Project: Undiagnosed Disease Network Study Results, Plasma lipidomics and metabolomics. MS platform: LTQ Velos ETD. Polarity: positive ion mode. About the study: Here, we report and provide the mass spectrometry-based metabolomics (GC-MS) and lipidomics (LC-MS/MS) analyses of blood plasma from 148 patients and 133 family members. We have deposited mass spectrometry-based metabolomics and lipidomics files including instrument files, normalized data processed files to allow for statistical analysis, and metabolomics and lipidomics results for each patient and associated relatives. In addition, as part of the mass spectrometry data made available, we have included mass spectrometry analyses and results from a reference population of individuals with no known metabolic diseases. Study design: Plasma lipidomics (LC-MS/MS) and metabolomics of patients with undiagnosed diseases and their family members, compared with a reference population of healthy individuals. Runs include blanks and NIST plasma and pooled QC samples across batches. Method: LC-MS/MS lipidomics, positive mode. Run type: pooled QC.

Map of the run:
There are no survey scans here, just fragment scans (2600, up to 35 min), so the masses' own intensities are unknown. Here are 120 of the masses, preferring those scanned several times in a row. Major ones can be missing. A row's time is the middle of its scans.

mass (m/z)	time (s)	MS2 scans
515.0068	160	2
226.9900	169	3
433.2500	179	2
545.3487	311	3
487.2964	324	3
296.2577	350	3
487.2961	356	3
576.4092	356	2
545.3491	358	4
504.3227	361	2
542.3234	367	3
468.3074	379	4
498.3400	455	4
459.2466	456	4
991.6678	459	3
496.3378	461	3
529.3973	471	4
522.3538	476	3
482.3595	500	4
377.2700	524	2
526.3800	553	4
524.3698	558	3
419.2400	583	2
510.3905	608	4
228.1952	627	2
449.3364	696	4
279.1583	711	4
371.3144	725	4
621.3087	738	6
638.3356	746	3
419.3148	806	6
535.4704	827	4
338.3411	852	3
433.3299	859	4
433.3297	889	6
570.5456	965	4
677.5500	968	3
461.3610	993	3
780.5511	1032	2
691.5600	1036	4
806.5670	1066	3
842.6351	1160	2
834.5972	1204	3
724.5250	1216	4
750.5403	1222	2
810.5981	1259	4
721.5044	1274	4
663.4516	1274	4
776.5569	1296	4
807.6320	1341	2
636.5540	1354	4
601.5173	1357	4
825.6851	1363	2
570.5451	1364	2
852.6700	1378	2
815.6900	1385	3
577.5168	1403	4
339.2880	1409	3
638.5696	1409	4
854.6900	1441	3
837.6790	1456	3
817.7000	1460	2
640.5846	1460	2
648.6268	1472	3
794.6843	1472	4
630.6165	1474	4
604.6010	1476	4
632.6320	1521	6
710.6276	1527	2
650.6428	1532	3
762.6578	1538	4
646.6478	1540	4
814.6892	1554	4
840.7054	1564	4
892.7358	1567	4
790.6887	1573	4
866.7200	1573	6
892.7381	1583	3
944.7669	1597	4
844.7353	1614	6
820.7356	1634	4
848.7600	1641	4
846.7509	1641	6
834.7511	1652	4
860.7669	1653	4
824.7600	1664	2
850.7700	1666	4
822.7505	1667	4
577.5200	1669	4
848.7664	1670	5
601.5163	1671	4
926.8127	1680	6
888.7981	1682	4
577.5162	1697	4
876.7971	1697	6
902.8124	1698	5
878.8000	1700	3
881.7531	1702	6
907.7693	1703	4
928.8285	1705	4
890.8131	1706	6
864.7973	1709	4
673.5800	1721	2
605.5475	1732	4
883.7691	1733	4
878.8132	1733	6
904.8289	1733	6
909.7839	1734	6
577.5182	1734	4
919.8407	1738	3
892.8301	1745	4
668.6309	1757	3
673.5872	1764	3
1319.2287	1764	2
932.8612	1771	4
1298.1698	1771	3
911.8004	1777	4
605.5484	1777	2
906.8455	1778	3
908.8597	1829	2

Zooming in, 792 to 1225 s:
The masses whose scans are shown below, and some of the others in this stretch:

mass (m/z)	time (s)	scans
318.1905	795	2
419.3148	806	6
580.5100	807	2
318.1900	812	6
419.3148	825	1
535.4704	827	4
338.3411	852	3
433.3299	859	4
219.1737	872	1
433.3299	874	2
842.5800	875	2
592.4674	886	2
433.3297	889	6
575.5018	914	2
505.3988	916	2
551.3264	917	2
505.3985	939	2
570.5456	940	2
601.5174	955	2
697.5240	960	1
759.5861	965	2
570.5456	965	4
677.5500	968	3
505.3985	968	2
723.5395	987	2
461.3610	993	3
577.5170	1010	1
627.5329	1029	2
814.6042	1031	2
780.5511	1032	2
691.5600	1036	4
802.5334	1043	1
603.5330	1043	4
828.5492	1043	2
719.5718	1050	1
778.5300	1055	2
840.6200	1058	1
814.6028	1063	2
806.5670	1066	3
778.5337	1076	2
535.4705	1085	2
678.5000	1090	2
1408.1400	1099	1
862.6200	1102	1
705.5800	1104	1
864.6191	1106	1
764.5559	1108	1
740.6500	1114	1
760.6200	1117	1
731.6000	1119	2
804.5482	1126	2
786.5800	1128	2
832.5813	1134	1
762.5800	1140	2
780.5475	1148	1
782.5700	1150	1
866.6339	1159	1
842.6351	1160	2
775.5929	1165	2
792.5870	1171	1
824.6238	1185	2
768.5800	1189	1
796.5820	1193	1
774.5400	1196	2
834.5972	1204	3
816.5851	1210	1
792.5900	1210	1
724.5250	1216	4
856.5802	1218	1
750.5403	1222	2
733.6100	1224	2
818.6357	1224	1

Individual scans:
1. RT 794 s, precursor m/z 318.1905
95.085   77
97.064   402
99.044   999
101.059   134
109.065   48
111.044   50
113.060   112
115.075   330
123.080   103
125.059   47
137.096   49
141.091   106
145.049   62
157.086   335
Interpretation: Likely formula C15H24O6 ([M+NH4]+, ion C15H28NO6+). Estimated probability 0.93.
Peaks:
  m/z 95.085 C7H11+
  m/z 97.064 C6H9O+
  m/z 99.044 C5H7O2+
  m/z 101.059 C5H9O2+
  m/z 109.065 C7H9O+
  m/z 111.044 C6H7O2+
  m/z 113.060 C6H9O2+
  m/z 115.075 C6H11O2+
  m/z 123.080 C8H11O+
  m/z 125.059 C7H9O2+
  m/z 137.096 C9H13O+
  m/z 141.091 C8H13O2+
  m/z 145.049 C6H9O4+
  m/z 157.086 C8H13O3+

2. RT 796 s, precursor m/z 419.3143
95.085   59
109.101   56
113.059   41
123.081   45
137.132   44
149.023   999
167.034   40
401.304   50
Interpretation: Composition C26H43O4+; not identified further. Estimated probability 1.00. Likely class: Benzene and substituted derivatives.
Peaks:
  m/z 95.085 C7H11+
  m/z 109.101 C8H13+
  m/z 113.059 C6H9O2+
  m/z 123.081 C8H11O+
  m/z 137.132 C10H17+
  m/z 149.023 C8H5O3+
  m/z 167.034 C8H7O4+
  m/z 401.304 C26H41O3+ (H2O lost)

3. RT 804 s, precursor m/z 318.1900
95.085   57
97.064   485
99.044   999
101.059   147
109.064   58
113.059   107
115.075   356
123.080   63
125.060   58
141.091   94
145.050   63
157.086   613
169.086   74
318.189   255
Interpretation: Composition C15H28NO6+; not identified further. Estimated probability 0.99.
Peaks:
  m/z 95.085 C7H11+
  m/z 97.064 C6H9O+
  m/z 99.044 C5H7O2+
  m/z 101.059 C5H9O2+
  m/z 109.064 C7H9O+
  m/z 113.059 C6H9O2+
  m/z 115.075 C6H11O2+
  m/z 123.080 C8H11O+
  m/z 125.060 C7H9O2+
  m/z 141.091 C8H13O2+
  m/z 145.050 C6H9O4+
  m/z 157.086 C8H13O3+
  m/z 169.086 C9H13O3+
  m/z 318.189 C15H28NO6+ precursor

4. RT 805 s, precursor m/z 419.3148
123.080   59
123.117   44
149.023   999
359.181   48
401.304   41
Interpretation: Composition C26H43O4+; not identified further. Estimated probability 0.92. Likely class: Benzene and substituted derivatives.
Peaks:
  m/z 123.080 C8H11O+
  m/z 123.117 C9H15+
  m/z 149.023 C8H5O3+
  m/z 401.304 C26H41O3+ (H2O lost)

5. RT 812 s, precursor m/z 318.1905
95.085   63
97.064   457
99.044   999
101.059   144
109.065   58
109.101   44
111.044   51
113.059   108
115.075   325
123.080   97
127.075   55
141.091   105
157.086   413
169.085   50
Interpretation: Composition C15H28NO6+; not identified further. Estimated probability 0.98.
Peaks:
  m/z 95.085 C7H11+
  m/z 97.064 C6H9O+
  m/z 99.044 C5H7O2+
  m/z 101.059 C5H9O2+
  m/z 109.065 C7H9O+
  m/z 109.101 C8H13+
  m/z 111.044 C6H7O2+
  m/z 113.059 C6H9O2+
  m/z 115.075 C6H11O2+
  m/z 123.080 C8H11O+
  m/z 127.075 C7H11O2+
  m/z 141.091 C8H13O2+
  m/z 157.086 C8H13O3+
  m/z 169.085 C9H13O3+

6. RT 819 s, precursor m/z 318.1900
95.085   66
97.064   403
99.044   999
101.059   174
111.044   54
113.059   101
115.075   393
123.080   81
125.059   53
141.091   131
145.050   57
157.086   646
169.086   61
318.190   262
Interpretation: Composition C15H28NO6+; not identified further. Estimated probability 0.99.
Peaks:
  m/z 95.085 C7H11+
  m/z 97.064 C6H9O+
  m/z 99.044 C5H7O2+
  m/z 101.059 C5H9O2+
  m/z 111.044 C6H7O2+
  m/z 113.059 C6H9O2+
  m/z 115.075 C6H11O2+
  m/z 123.080 C8H11O+
  m/z 125.059 C7H9O2+
  m/z 141.091 C8H13O2+
  m/z 145.050 C6H9O4+
  m/z 157.086 C8H13O3+
  m/z 169.086 C9H13O3+
  m/z 318.190 C15H28NO6+ precursor

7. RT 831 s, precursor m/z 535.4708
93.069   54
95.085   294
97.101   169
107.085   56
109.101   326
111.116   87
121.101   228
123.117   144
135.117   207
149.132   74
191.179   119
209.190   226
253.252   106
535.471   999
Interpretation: Composition C34H63O4+; not identified further. Estimated probability 0.95. Likely class: Glycerolipids.
Peaks:
  m/z 93.069 C7H9+
  m/z 95.085 C7H11+
  m/z 97.101 C7H13+
  m/z 107.085 C8H11+
  m/z 109.101 C8H13+
  m/z 111.116 C8H15+
  m/z 121.101 C9H13+
  m/z 123.117 C9H15+
  m/z 135.117 C10H15+
  m/z 149.132 C11H17+
  m/z 191.179 C14H23+
  m/z 209.190 C14H25O+
  m/z 253.252 C17H33O+
  m/z 535.471 C34H63O4+ precursor

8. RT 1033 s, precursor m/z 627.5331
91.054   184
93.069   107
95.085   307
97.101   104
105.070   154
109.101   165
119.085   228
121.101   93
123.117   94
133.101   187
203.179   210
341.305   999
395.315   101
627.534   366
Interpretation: Best ion formula, uncertain: C41H71O4+.
Peaks:
  m/z 91.054 C7H7+
  m/z 93.069 C7H9+
  m/z 95.085 C7H11+
  m/z 97.101 C7H13+
  m/z 105.070 C8H9+
  m/z 109.101 C8H13+
  m/z 119.085 C9H11+
  m/z 121.101 C9H13+
  m/z 123.117 C9H15+
  m/z 133.101 C10H13+
  m/z 203.179 C15H23+
  m/z 341.305 C21H41O3+
  m/z 395.315 C24H43O4+
  m/z 627.534 C41H71O4+ precursor

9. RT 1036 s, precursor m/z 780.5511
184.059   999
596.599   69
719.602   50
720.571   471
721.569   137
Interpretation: Composition C44H79NO8P+; not identified further. A better scan would help confirm this.

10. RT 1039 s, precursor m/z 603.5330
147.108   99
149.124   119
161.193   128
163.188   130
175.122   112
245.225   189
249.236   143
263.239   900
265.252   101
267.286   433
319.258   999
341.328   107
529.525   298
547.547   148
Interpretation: Best ion formula, uncertain: C39H71O4+.

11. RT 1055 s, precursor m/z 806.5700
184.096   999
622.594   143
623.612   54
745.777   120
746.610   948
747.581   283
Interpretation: Best ion formula, uncertain: C46H81NO8P+.

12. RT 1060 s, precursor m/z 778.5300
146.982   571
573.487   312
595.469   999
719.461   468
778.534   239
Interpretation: Best ion formula, uncertain: C42H78NNaO8P+. Estimated probability 0.51. Likely class: Glycerophospholipids.
Peaks:
  m/z 146.982 C2H5NaO4P+
  m/z 719.461 C39H69NaO8P+ (C3H9N lost)
  m/z 778.534 C42H78NNaO8P+ precursor

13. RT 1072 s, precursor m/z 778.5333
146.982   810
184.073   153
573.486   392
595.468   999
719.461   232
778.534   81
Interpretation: Best ion formula, uncertain: C42H78NNaO8P+. Estimated probability 0.51. Likely class: Glycerophospholipids.
Peaks:
  m/z 146.982 C2H5NaO4P+
  m/z 719.461 C39H69NaO8P+ (C3H9N lost)
  m/z 778.534 C42H78NNaO8P+ precursor

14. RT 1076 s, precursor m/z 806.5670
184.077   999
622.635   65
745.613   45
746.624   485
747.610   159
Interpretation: Best ion formula, uncertain: C46H81NO8P+. A better scan would help confirm this.

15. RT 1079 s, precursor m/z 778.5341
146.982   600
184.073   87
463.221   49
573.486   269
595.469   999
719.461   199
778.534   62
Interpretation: Best ion formula, uncertain: C42H78NNaO8P+. Estimated probability 0.51. Likely class: Glycerophospholipids.
Peaks:
  m/z 146.982 C2H5NaO4P+
  m/z 463.221 C23H37NaO6P+
  m/z 719.461 C39H69NaO8P+ (C3H9N lost)
  m/z 778.534 C42H78NNaO8P+ precursor

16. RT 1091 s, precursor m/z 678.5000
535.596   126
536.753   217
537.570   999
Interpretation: Likely inorganic or metal-containing ion. Estimated probability 0.80.

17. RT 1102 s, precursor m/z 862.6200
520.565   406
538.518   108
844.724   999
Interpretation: Composition C46H88NO13+; not identified further. A better scan would help confirm this. Much of the strong signal is not assigned to this ion.

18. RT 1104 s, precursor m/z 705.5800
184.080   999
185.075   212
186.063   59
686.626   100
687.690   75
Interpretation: Best ion formula, uncertain: C40H82O7P+. A better scan would help confirm this. Much of the strong signal is not assigned to this ion.

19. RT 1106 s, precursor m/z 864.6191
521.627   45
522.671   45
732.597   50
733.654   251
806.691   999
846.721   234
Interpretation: Best ion formula, uncertain: C46H88NO13+. What was isolated is the M+2 isotope of that ion.

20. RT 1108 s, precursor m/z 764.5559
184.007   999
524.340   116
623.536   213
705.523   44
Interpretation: Best ion formula, uncertain: C44H79NO7P+. Estimated probability 0.61.
Peaks:
  m/z 705.523 C42H74O6P+ (C2H5NO lost)

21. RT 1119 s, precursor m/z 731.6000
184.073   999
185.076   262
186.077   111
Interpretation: Composition C41H84N2O6P+; not identified further. Estimated probability 1.00. Likely class: Sphingolipids.
Peaks:
  m/z 184.073 C5H15NO4P+

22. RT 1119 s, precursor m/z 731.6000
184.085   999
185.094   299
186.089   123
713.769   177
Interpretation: Composition C41H84N2O6P+; not identified further. Estimated probability 0.98. Likely class: Sphingolipids. A better scan would help confirm this.

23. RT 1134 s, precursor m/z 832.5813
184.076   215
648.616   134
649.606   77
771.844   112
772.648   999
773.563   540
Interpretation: Best ion formula, uncertain: C48H83NO8P+. Much of the strong signal is not assigned to this ion.

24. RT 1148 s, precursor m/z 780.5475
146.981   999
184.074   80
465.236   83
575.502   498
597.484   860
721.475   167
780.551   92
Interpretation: Likely formula C42H80NO8P ([M+Na]+, ion C42H80NNaO8P+). Estimated probability 0.83. Likely class: Glycerophospholipids.
Peaks:
  m/z 146.981 C2H5NaO4P+
  m/z 465.236 C23H39NaO6P+
  m/z 721.475 C39H71NaO8P+ (C3H9N lost)
  m/z 780.551 C42H80NNaO8P+ precursor

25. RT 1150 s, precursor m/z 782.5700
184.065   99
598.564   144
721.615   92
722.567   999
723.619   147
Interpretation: Best ion formula, uncertain: C44H81NO8P+. A better scan would help confirm this.

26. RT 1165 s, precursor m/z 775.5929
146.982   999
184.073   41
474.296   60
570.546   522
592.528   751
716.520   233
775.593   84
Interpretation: Best ion formula, uncertain: C42H84N2O8P+. A better scan would help confirm this. Estimated probability 0.76.
Peaks:
  m/z 184.073 C5H15NO4P+
  m/z 474.296 C24H45NO6P+
  m/z 570.546 C35H72NO4+
  m/z 592.528 C37H70NO4+
  m/z 716.520 C39H75NO8P+ (C3H9N lost)
  m/z 775.593 C42H84N2O8P+ precursor

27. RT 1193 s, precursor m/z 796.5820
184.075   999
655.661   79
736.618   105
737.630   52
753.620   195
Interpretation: Likely formula C45H82NO8P ([M+H]+, ion C45H83NO8P+). Estimated probability 0.98. Likely class: Glycerophospholipids.
Peaks:
  m/z 184.075 C12H10NO+

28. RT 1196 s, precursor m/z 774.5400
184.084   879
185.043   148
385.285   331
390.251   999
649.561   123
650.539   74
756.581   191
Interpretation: Best ion formula, uncertain: C45H77NO7P+. A better scan would help confirm this.

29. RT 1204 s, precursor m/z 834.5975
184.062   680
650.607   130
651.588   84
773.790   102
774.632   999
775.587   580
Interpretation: Composition C48H85NO8P+; not identified further. A better scan would help confirm this.

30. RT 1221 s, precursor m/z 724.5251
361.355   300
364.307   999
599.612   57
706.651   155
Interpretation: Best ion formula, uncertain: C41H75NO7P+. A better scan would help confirm this.

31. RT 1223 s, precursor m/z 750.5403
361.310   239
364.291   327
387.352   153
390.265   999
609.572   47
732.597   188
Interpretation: Composition C43H77NO7P+; not identified further. Estimated probability 0.98. Likely class: Glycerophospholipids. A better scan would help confirm this.
Peaks:
  m/z 361.310 C24H41O2+

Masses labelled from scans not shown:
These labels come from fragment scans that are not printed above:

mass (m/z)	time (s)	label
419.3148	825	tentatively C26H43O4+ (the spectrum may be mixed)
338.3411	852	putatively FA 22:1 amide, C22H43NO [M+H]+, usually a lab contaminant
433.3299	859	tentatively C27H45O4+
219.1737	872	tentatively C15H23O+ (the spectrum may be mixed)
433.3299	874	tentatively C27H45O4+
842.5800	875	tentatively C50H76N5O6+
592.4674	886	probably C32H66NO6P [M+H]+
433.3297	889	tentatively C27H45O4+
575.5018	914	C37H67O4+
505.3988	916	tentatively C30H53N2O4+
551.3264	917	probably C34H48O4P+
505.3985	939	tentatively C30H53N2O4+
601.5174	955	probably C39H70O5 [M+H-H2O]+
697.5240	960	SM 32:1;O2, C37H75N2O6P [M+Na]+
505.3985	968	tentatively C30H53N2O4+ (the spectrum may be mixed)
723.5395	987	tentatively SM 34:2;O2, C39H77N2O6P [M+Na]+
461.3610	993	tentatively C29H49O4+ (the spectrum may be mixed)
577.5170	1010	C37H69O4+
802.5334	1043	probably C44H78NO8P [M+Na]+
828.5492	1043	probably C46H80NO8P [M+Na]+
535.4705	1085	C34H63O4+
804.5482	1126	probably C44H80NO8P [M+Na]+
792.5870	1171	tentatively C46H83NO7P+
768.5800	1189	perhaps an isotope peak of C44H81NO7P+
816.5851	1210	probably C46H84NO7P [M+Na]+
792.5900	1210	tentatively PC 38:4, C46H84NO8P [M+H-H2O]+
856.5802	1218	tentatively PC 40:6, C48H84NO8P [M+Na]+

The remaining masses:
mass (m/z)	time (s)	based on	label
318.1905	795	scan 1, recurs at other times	probably C15H24O6 [M+NH4]+ (perhaps background, or a peak's tail)
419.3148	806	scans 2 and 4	C26H43O4+
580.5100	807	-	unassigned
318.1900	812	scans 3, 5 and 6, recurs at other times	C15H28NO6+ (perhaps background, or a peak's tail)
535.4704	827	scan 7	C34H63O4+
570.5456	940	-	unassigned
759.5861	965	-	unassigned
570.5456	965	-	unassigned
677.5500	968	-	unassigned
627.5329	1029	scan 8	tentatively C41H71O4+
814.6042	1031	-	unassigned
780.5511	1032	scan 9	probably C44H79NO8P+
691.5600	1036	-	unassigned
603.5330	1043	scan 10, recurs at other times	tentatively C39H71O4+ (perhaps background, or a peak's tail)
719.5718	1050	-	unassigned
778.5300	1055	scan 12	tentatively C42H78NNaO8P+
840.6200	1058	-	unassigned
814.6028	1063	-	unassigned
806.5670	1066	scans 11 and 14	tentatively C46H81NO8P+
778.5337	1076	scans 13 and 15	tentatively C42H78NNaO8P+
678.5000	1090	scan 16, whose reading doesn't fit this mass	unassigned
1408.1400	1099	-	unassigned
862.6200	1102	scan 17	probably C46H88NO13+ (the spectrum may be mixed)
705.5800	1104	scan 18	tentatively C40H82O7P+ (the spectrum may be mixed)
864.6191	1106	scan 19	perhaps an isotope peak of C46H88NO13+
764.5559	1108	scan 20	tentatively C44H79NO7P+
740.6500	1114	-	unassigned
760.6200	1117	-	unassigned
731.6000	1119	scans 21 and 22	C41H84N2O6P+
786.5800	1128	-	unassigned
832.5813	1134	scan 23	tentatively C48H83NO8P+ (the spectrum may be mixed)
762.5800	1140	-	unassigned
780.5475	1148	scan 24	probably C42H80NO8P [M+Na]+
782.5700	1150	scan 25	tentatively C44H81NO8P+
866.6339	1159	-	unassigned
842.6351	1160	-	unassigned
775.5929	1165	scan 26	tentatively C42H84N2O8P+
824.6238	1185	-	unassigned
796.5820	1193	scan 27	probably C45H82NO8P [M+H]+
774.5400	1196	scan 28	tentatively C45H77NO7P+
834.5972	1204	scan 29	probably C48H85NO8P+
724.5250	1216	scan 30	tentatively C41H75NO7P+
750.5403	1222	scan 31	probably C43H77NO7P+
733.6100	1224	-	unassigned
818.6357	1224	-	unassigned